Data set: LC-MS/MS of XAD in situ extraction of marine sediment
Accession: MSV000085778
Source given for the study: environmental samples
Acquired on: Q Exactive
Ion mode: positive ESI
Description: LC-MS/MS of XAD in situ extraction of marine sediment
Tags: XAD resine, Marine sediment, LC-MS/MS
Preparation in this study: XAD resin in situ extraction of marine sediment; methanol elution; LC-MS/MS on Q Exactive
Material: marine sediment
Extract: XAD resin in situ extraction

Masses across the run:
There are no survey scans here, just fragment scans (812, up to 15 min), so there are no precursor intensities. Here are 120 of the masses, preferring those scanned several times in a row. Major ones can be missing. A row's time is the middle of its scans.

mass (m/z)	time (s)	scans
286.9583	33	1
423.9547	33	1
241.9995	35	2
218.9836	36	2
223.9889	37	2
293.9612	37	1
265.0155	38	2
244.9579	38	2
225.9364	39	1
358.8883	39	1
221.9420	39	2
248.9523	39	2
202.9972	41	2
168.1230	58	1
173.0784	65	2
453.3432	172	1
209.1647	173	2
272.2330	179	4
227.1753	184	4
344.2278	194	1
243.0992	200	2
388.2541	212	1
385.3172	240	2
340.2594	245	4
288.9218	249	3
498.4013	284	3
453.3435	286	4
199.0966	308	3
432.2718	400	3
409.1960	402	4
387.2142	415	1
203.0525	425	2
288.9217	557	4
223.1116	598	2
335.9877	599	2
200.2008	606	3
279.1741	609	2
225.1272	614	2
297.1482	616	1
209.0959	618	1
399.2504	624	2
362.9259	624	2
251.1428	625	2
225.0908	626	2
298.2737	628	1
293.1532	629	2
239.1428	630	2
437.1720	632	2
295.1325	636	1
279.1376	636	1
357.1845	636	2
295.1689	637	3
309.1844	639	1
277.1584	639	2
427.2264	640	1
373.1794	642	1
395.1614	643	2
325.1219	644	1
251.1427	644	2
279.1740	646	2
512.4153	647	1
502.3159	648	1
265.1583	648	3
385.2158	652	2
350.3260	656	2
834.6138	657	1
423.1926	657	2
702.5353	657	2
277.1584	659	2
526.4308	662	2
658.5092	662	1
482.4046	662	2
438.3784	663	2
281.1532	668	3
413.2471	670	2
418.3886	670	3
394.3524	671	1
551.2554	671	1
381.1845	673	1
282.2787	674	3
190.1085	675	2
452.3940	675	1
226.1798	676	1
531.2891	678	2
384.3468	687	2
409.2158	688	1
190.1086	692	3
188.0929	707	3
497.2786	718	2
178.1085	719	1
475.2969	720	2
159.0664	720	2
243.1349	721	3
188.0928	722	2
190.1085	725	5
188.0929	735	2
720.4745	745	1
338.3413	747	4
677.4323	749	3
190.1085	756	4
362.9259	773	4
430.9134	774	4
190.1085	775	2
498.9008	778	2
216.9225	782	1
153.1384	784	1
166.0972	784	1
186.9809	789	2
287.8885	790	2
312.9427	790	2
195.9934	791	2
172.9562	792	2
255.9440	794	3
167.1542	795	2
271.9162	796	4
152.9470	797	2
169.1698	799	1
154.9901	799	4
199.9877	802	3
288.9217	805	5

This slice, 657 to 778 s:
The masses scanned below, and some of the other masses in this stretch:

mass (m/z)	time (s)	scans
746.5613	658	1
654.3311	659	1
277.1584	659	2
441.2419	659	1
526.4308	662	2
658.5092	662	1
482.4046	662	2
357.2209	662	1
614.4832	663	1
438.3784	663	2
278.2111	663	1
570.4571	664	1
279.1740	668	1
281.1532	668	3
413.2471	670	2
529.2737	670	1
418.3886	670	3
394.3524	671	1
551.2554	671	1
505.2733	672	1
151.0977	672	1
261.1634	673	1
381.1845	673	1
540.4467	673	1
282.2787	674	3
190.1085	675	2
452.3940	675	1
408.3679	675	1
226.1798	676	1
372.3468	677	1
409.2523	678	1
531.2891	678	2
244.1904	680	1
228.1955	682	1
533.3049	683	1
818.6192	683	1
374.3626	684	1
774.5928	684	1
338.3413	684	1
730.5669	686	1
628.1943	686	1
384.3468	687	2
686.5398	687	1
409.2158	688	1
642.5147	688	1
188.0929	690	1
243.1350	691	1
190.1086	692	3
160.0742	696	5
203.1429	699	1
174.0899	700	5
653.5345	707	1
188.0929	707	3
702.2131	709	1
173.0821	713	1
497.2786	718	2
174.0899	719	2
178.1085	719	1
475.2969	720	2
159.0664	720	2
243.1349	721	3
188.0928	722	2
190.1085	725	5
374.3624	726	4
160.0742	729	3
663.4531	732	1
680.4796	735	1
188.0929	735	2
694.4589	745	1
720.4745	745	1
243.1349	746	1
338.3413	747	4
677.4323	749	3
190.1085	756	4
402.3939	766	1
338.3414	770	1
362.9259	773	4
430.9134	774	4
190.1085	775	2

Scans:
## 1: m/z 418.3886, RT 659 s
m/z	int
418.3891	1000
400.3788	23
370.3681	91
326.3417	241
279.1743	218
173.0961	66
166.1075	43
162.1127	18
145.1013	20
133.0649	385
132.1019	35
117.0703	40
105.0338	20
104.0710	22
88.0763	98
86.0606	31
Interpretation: Tentative composition C24H52NO4+.

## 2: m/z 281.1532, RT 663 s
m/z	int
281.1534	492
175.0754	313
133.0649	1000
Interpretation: The ion is C19H21O2+. Confidence 0.98.
Annotated peaks: 281.1534: C19H21O2+ precursor | 175.0754: C11H11O2+ (loss of C8H10) | 133.0649: C9H9O+ (loss of C10H12O)

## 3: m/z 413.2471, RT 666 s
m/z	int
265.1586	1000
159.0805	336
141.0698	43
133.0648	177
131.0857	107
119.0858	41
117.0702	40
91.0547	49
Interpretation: By mass alone: 159.0805 C11H11O+, 133.0648 C9H9O+, 131.0857 C10H11+. Formula candidates: C21H37N2O4S+ 0.19. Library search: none.

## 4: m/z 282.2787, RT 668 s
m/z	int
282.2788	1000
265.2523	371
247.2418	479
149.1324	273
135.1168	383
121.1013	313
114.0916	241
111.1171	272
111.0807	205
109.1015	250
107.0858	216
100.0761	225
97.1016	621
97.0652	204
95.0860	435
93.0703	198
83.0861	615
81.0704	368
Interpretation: A weak lead: FA 18:1 amide, C18H35NO, [M+H]+. Confidence 0.64.
Annotated peaks: 282.2788: C18H36NO+ precursor | 149.1324: C11H17+ | 135.1168: C10H15+ | 121.1013: C9H13+ | 114.0916: C6H12NO+ (loss of C12H24) | 111.1171: C8H15+ (loss of C10H21NO) | 111.0807: C7H11O+ (loss of C11H25N) | 109.1015: C8H13+ (loss of C10H23NO) | 107.0858: C8H11+ | 100.0761: C5H10NO+ (loss of C13H26) | 97.1016: C7H13+ (loss of C11H23NO) | 97.0652: C6H9O+ (loss of C12H27N) | 95.0860: C7H11+ (loss of C11H25NO) | 93.0703: C7H9+ | 83.0861: C6H11+ (loss of C12H25NO) | 81.0704: C6H9+

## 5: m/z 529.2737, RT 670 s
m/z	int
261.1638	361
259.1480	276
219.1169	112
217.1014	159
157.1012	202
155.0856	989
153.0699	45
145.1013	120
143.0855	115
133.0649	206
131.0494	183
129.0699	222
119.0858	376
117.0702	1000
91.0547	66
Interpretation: By mass alone: 157.1012 C12H13+, 155.0856 C12H11+, 145.1013 C11H13+, 143.0855 C11H11+, 129.0699 C10H9+, 119.0858 C9H11+, 117.0702 C9H9+, 91.0547 C7H7+. No formula scored well. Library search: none.

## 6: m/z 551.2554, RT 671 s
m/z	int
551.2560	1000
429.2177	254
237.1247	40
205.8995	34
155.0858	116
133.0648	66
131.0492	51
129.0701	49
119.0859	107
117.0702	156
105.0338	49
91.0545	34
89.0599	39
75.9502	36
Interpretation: By mass alone: 155.0858 C12H11+, 133.0648 C9H9O+, 131.0492 C9H7O+, 129.0701 C10H9+, 119.0859 C9H11+, 117.0702 C9H9+, 91.0545 C7H7+, 89.0599 C4H9O2+. Often a marker: 89.0599 (polyethylene glycol unit); isomers are possible. Formula candidates: C26H41N4O5P2+ 0.14. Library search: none.

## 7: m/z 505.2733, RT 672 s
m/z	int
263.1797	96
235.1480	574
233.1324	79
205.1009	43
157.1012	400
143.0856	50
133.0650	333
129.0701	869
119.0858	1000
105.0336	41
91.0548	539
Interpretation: By mass alone: 157.1012 C12H13+, 143.0856 C11H11+, 129.0701 C10H9+, 119.0858 C9H11+, 91.0548 C7H7+. Often a marker: 91.0548 (benzyl or tropylium); isomers are possible. Formula candidates: C27H41N2O5S+ 0.18. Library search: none.

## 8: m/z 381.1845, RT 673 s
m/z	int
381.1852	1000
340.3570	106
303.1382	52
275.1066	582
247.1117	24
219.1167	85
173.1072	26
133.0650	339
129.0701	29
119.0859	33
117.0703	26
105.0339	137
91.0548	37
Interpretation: Formula candidates: C27H25O2+ 0.90; C19H29N2O4S+ 0.10. Under C27H25O2+: assigned product ions: 303.1382 C21H19O2+, 275.1066 C19H15O2+, 247.1117 C18H15O+, 219.1167 C17H15+, 133.0650 C9H9O+, 129.0701 C10H9+, 119.0859 C9H11+, 117.0703 C9H9+, 105.0339 C7H5O+, 91.0548 C7H7+. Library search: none.

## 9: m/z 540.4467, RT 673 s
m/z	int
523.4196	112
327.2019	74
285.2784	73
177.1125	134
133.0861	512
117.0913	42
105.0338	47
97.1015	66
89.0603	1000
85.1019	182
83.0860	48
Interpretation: Tentatively CCCCCCCCCCCCCCOCCOCCOCCOCCOCCOCCOCCO or a related isomer (C28H58O8, [M+NH4]+). Confidence 0.51.
Annotated peaks: 327.2019: C14H31O8+ | 117.0913: C6H13O2+ | 105.0338: C7H5O+ | 97.1015: C7H13+ | 85.1019: C6H13+ | 83.0860: C6H11+

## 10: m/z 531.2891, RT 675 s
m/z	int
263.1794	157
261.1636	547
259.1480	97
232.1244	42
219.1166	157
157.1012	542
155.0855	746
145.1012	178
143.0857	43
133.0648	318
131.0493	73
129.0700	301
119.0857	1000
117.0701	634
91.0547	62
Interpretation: By mass alone: 157.1012 C12H13+, 155.0855 C12H11+, 145.1012 C11H13+, 133.0648 C9H9O+, 129.0700 C10H9+, 119.0857 C9H11+, 117.0701 C9H9+, 91.0547 C7H7+. Formula candidates: C29H43N2O5S+ 0.11. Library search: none.

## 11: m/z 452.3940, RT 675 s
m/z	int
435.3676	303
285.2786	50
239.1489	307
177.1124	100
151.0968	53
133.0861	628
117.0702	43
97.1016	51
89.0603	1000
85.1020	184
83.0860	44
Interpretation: Tentatively CCCCCCCCCCCCCCOCCOCCOCCOCCOCCO or a related isomer (C24H50O6, [M+NH4]+). Confidence 0.54.
Annotated peaks: 239.1489: C10H23O6+ | 151.0968: C6H15O4+ | 117.0702: C9H9+ | 97.1016: C7H13+ | 85.1020: C6H13+ | 83.0860: C6H11+

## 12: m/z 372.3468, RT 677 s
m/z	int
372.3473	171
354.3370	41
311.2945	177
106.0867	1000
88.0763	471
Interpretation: Likely N,N-bis(2-hydroxyethyl)octadecanamide, CCCCCCCCCCCCCCCCCC(=O)N(CCO)CCO or a close isomer (C22H45NO3, [M+H]+). Confidence 0.77.
Annotated peaks: 372.3473: C22H46NO3+ precursor | 354.3370: C22H44NO2+ (loss of H2O) | 311.2945: C20H39O2+ (loss of C2H7NO) | 106.0867: C4H12NO2+ | 88.0763: C4H10NO+

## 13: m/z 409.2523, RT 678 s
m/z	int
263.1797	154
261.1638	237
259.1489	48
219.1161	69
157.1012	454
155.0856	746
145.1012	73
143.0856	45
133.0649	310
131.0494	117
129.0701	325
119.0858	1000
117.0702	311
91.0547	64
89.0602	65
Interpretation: Formula candidates: C30H33O+ 0.76. Under C30H33O+: fragment formulas: 263.1797 C20H23+, 261.1638 C20H21+, 259.1489 C20H19+, 157.1012 C12H13+, 155.0856 C12H11+, 145.1012 C11H13+, 143.0856 C11H11+, 133.0649 C9H9O+, 131.0494 C9H7O+, 129.0701 C10H9+, 119.0858 C9H11+, 117.0702 C9H9+, 91.0547 C7H7+. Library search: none.

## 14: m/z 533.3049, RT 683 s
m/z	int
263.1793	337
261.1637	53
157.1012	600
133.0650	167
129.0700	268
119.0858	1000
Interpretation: By mass alone: 157.1012 C12H13+, 129.0700 C10H9+, 119.0858 C9H11+. Formula candidates: C29H45N2O5S+ 0.11. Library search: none.

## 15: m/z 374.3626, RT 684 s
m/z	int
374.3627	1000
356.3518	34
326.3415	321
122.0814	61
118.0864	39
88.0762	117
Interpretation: The ion is C22H48NO3+.

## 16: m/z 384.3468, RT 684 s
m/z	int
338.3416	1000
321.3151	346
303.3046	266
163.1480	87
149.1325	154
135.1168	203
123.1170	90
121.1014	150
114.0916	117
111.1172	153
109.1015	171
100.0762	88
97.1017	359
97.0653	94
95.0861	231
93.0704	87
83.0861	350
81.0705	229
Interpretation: Ion C23H46NO3+, likely [M+H]+ of C23H45NO3; structure open. Confidence 0.98.
Structure candidates for C23H45NO3 [M+H]+, most likely first: 23-amino-23-oxotricosanoic acid, NC(=O)CCCCCCCCCCCCCCCCCCCCCC(=O)O 0.14 | not listed 0.86
Annotated peaks: 303.3046: C22H39+ | 163.1480: C12H19+ | 149.1325: C11H17+ | 135.1168: C10H15+ | 123.1170: C9H15+ | 121.1014: C9H13+ | 114.0916: C6H12NO+ | 111.1172: C8H15+ | 109.1015: C8H13+ | 100.0762: C5H10NO+ | 97.1017: C7H13+ | 97.0653: C6H9O+ | 95.0861: C7H11+ | 93.0704: C7H9+ | 83.0861: C6H11+ | 81.0705: C6H9+

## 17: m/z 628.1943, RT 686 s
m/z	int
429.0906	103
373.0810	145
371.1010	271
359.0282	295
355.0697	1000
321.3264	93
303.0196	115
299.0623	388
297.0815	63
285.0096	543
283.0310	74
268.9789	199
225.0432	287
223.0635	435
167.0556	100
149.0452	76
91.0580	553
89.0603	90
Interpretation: Reads as siloxane background ion. Confidence 0.95.

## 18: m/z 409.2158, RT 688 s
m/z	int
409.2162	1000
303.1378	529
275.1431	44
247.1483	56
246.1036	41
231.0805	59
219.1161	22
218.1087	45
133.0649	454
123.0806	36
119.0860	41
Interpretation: By mass alone: 123.0806 C8H11O+, 119.0860 C9H11+. Formula candidates: C21H33N2O4S+ 0.11. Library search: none.

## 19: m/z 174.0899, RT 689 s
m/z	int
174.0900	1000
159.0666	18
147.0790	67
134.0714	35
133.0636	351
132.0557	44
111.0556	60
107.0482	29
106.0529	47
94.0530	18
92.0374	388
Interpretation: Neutral losses: HCN to 147.0790. By mass alone: 134.0714 C7H8N3+, 132.0557 C7H6N3+. No formula scored well. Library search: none.

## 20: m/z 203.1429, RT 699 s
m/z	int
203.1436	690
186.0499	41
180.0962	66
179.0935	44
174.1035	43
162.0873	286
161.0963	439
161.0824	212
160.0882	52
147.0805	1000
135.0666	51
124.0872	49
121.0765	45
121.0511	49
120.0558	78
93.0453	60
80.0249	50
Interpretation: Tentative composition C14H19O+. This spectrum alone may not be enough to confirm it. Confidence 0.80.
Annotated peaks: 203.1436: C14H19O+ precursor | 161.0963: C11H13O+ (loss of C3H6) | 147.0805: C10H11O+ (loss of C4H8)

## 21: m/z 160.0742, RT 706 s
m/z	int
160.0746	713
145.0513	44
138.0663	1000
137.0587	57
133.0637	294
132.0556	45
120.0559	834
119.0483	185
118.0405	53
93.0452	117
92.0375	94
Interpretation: Neutral losses: HCN to 133.0637. By mass alone: 120.0559 C6H6N3+, 118.0405 C6H4N3+, 93.0452 C5H5N2+. No formula scored well. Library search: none.

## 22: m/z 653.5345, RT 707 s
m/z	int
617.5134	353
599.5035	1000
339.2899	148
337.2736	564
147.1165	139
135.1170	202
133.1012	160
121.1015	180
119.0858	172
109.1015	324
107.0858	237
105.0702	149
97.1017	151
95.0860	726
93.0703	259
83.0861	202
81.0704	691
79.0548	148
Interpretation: Tentative composition C39H73O7+.
Annotated peaks: 599.5035: C39H67O4+ (loss of 3 H2O) | 339.2899: C21H39O3+ | 147.1165: C11H15+ | 135.1170: C10H15+ | 133.1012: C10H13+ | 121.1015: C9H13+ | 119.0858: C9H11+ | 109.1015: C8H13+ | 107.0858: C8H11+ | 105.0702: C8H9+ | 97.1017: C7H13+ | 95.0860: C7H11+ | 93.0703: C7H9+ | 83.0861: C6H11+ | 81.0704: C6H9+ | 79.0548: C6H7+

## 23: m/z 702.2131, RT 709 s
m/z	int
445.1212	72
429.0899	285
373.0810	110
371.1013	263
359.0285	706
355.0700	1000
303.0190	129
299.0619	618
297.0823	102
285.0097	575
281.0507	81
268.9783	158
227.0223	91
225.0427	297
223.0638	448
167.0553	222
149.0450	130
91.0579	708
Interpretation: Reads as siloxane background ion. Confidence 0.95.

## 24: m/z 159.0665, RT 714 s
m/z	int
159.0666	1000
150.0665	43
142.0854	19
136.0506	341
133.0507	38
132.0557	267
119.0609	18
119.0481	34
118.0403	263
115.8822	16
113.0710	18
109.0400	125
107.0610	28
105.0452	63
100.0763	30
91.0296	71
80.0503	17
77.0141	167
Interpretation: The ion is C8H7N4+. Confidence 0.94.
Annotated peaks: 159.0666: C8H7N4+ precursor | 133.0507: C6H5N4+ (loss of C2H2) | 132.0557: C7H6N3+ (loss of HCN) | 119.0609: C7H7N2+ (loss of CN2) | 118.0403: C6H4N3+ (loss of C2H3N) | 105.0452: C6H5N2+ (loss of C2H2N2) | 91.0296: C5H3N2+ (loss of C3H4N2) | 77.0141: C4HN2+ (loss of C4H6N2)

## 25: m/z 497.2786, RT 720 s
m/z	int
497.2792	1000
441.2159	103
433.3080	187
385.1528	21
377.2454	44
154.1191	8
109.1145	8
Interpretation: The ion is C28H43NaO4P+. This ion alone may not settle the call.

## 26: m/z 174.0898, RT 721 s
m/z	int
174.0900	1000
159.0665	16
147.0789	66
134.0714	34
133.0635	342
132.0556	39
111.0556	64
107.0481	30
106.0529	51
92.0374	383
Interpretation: Neutral losses: HCN to 147.0789. By mass alone: 134.0714 C7H8N3+, 132.0556 C7H6N3+. No formula scored well. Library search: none.

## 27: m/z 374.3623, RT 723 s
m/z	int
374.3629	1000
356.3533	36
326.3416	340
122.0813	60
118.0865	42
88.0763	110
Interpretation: Tentatively N,N-bis(2-hydroxyethyl)octadecan-1-amine oxide, CCCCCCCCCCCCCCCCCC[N+]([O-])(CCO)CCO or a related isomer (C22H47NO3, [M+H]+). Confidence 0.65.
Annotated peaks: 374.3629: C22H48NO3+ precursor | 356.3533: C22H46NO2+ (loss of H2O) | 326.3416: C21H44NO+ (loss of CH4O2) | 122.0813: C4H12NO3+ | 118.0865: C5H12NO2+ | 88.0763: C4H10NO+

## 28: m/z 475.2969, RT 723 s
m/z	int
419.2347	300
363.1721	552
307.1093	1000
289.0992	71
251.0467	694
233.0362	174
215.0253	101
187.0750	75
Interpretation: The ion is C28H44O4P+. Confidence 1.00.
Annotated peaks: 419.2347: C24H36O4P+ (loss of C4H8) | 363.1721: C20H28O4P+ (loss of C8H16) | 289.0992: C16H18O3P+ (loss of C12H26O) | 251.0467: C12H12O4P+ | 233.0362: C12H10O3P+

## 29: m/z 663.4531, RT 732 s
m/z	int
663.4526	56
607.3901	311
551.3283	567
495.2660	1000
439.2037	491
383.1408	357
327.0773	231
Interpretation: C42H63O4P, seen as [M+H]+. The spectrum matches Tris(2,4-di-tert-butylphenyl)phosphate, CC(C)(C)c1ccc(OP(=O)(Oc2ccc(C(C)(C)C)cc2C(C)(C)C)Oc2ccc(C(C)(C)C)cc2C(C)(C)C)c(C(C)(C)C)c1 (MSI level 2).
Annotated peaks: 663.4526: C42H64O4P+ precursor | 551.3283: C34H48O4P+ (loss of C8H16) | 495.2660: C30H40O4P+ (loss of C12H24) | 439.2037: C26H32O4P+ | 383.1408: C22H24O4P+

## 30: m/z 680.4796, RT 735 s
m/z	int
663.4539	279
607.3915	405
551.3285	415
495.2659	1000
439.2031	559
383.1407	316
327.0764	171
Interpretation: Elutes with scan 29, and together they fit one molecule, C42H63O4P, as [M+H]+ there and [M+NH4]+ here. [M+NH4]+ of C42H63O4P; best candidate, uncertain: Tris(2,4-di-tert-butylphenyl)phosphate, CC(C)(C)c1ccc(OP(=O)(Oc2ccc(C(C)(C)C)cc2C(C)(C)C)Oc2ccc(C(C)(C)C)cc2C(C)(C)C)c(C(C)(C)C)c1. Confidence 0.55.
Structure candidates for C42H63O4P [M+NH4]+, most likely first: Tris(2,4-di-tert-butylphenyl)phosphate, CC(C)(C)c1ccc(OP(=O)(Oc2ccc(C(C)(C)C)cc2C(C)(C)C)Oc2ccc(C(C)(C)C)cc2C(C)(C)C)c(C(C)(C)C)c1 0.55 | not listed 0.45
Annotated peaks: 663.4539: C42H64O4P+ (loss of NH3) | 607.3915: C38H56O4P+ (loss of C4H11N) | 551.3285: C34H48O4P+ (loss of C8H19N) | 495.2659: C30H40O4P+ (loss of C12H27N) | 383.1407: C22H24O4P+

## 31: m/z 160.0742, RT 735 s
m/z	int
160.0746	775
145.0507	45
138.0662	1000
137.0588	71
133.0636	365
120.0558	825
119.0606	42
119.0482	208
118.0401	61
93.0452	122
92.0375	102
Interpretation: Neutral losses: HCN to 133.0636. By mass alone: 120.0558 C6H6N3+, 118.0401 C6H4N3+, 93.0452 C5H5N2+. No formula scored well. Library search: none.

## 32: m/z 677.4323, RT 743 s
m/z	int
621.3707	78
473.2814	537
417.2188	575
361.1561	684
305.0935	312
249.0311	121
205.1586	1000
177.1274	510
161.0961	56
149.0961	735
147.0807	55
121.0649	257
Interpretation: Ion C42H62O5P+, likely [M+H]+ of C42H61O5P; structure open. Confidence 0.81.
Structure candidates for C42H61O5P [M+H]+, most likely first: Cc1cc(CCCOP2(=O)Oc3c(cc(C(C)(C)C)cc3C(C)(C)C)-c3cc(C(C)(C)C)cc(C(C)(C)C)c3O2)cc(C(C)(C)C)c1O 0.18 | not listed 0.82
Annotated peaks: 621.3707: C38H54O5P+ (loss of C4H8) | 473.2814: C28H42O4P+ | 417.2188: C24H34O4P+ | 249.0311: C12H10O4P+ | 205.1586: C14H21O+ | 177.1274: C12H17O+ | 161.0961: C11H13O+ | 149.0961: C10H13O+ | 147.0807: C10H11O+ | 121.0649: C8H9O+

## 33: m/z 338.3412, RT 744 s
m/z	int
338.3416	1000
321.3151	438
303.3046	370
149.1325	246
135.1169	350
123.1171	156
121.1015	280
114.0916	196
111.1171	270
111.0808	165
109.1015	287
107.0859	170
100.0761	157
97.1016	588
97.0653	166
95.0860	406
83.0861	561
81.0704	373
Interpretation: Ion C22H44NO+, likely [M+H]+ of C22H43NO; structure open. Confidence 0.98.
Annotated peaks: 338.3416: C22H44NO+ precursor | 321.3151: C22H41O+ (loss of NH3) | 303.3046: C22H39+ (loss of H2O + NH3) | 149.1325: C11H17+ | 135.1169: C10H15+ | 123.1171: C9H15+ | 121.1015: C9H13+ | 114.0916: C6H12NO+ | 111.1171: C8H15+ | 111.0808: C7H11O+ | 109.1015: C8H13+ | 107.0859: C8H11+ | 100.0761: C5H10NO+ | 97.1016: C7H13+ | 97.0653: C6H9O+ | 95.0860: C7H11+ | 83.0861: C6H11+ | 81.0704: C6H9+

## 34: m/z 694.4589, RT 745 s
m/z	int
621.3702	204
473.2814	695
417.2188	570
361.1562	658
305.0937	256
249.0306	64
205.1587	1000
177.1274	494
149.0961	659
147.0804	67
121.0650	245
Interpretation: Comes out with scan 32, and together they fit one molecule, C42H61O5P, as [M+H]+ there and [M+NH4]+ here. The ion is then C42H65NO5P+.
Annotated peaks: 621.3702: C38H54O5P+ (loss of C4H11N) | 473.2814: C28H42O4P+ | 417.2188: C24H34O4P+ | 361.1562: C20H26O4P+ | 305.0937: C16H18O4P+ | 205.1587: C14H21O+ | 177.1274: C12H17O+ | 149.0961: C10H13O+ | 147.0804: C10H11O+ | 121.0650: C8H9O+

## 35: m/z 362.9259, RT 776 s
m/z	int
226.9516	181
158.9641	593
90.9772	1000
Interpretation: Reads as salt cluster ion. Confidence 0.80.

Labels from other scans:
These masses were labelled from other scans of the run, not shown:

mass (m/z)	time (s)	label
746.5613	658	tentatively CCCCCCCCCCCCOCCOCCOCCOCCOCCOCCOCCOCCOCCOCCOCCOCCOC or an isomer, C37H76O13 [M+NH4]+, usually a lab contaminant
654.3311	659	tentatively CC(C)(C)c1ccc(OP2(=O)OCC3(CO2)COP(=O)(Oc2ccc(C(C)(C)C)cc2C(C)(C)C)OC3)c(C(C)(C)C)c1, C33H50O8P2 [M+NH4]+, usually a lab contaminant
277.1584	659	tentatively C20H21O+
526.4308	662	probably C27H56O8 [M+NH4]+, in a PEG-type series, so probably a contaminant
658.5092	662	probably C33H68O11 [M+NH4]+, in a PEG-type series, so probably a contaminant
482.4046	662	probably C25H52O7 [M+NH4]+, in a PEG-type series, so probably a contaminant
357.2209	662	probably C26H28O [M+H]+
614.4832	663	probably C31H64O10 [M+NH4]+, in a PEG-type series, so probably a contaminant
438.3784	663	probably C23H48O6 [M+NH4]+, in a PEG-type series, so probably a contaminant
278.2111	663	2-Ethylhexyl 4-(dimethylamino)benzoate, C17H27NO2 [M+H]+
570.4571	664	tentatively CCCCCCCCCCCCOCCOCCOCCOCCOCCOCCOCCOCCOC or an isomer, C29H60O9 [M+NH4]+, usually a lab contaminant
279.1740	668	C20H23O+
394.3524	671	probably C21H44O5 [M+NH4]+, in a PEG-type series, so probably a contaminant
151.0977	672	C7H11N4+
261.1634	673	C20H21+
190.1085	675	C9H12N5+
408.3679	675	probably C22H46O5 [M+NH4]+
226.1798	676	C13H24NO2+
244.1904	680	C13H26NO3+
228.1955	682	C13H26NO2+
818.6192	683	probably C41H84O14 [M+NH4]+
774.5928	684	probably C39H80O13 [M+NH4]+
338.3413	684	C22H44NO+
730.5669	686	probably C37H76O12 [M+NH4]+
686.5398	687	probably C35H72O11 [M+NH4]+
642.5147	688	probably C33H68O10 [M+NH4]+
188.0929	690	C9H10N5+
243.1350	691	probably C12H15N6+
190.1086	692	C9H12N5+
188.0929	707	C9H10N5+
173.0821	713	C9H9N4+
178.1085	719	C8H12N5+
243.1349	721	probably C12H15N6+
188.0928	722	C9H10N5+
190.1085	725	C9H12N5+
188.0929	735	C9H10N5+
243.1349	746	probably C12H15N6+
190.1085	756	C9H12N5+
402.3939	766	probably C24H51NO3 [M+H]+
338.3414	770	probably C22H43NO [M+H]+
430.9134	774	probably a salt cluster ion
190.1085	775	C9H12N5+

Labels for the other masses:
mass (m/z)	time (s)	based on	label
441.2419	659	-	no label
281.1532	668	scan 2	C19H21O2+
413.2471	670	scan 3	no label
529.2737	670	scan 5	no label
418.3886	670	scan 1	tentatively C24H52NO4+
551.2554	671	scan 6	no label
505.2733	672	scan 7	no label
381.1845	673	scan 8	no label
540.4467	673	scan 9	tentatively CCCCCCCCCCCCCCOCCOCCOCCOCCOCCOCCOCCO or an isomer, C28H58O8 [M+NH4]+, usually a lab contaminant
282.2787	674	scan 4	tentatively FA 18:1 amide, C18H35NO [M+H]+, usually a lab contaminant
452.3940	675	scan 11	tentatively CCCCCCCCCCCCCCOCCOCCOCCOCCOCCO or an isomer, C24H50O6 [M+NH4]+, usually a lab contaminant
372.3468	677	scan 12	likely N,N-bis(2-hydroxyethyl)octadecanamide or an isomer, C22H45NO3 [M+H]+, usually a lab contaminant
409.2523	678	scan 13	no label
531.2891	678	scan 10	no label
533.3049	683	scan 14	no label
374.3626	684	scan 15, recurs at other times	probably C22H48NO3+ (perhaps background, or a peak's tail)
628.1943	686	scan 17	probably a siloxane background ion
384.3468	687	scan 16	probably C23H45NO3 [M+H]+
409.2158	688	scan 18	no label
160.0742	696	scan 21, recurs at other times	no label (perhaps background, or a peak's tail)
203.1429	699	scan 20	tentatively C14H19O+
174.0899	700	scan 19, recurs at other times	no label (perhaps background, or a peak's tail)
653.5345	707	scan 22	tentatively C39H73O7+
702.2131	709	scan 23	probably a siloxane background ion
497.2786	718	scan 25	probably C28H43NaO4P+
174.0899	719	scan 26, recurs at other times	no label (perhaps background, or a peak's tail)
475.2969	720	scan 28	C28H44O4P+
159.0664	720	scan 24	C8H7N4+
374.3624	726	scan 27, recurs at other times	tentatively N,N-bis(2-hydroxyethyl)octadecan-1-amine oxide or an isomer, C22H47NO3 [M+H]+, usually a lab contaminant (perhaps background, or a peak's tail)
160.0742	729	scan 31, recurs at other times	no label (perhaps background, or a peak's tail)
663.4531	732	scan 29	putatively Tris(2,4-di-tert-butylphenyl)phosphate, C42H63O4P [M+H]+, usually a lab contaminant
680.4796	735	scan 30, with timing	probably [M+NH4]+ of the molecule that gives 663.4531 (putatively Tris(2,4-di-tert-butylphenyl)phosphate), usually a lab contaminant
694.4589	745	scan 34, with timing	probably [M+NH4]+ of the molecule that gives 677.4323 (C42H61O5P)
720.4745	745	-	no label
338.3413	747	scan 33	probably C22H43NO [M+H]+
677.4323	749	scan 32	probably C42H61O5P [M+H]+
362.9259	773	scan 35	probably a salt cluster ion

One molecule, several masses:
- At 732 s, 2 masses probably come from one molecule, putatively Tris(2,4-di-tert-butylphenyl)phosphate (C42H63O4P), usually a lab contaminant: 663.4531 [M+H]+ and 680.4796 [M+NH4]+.
- At 749 s, 2 masses probably come from one molecule, C42H61O5P: 677.4323 [M+H]+ and 694.4589 [M+NH4]+.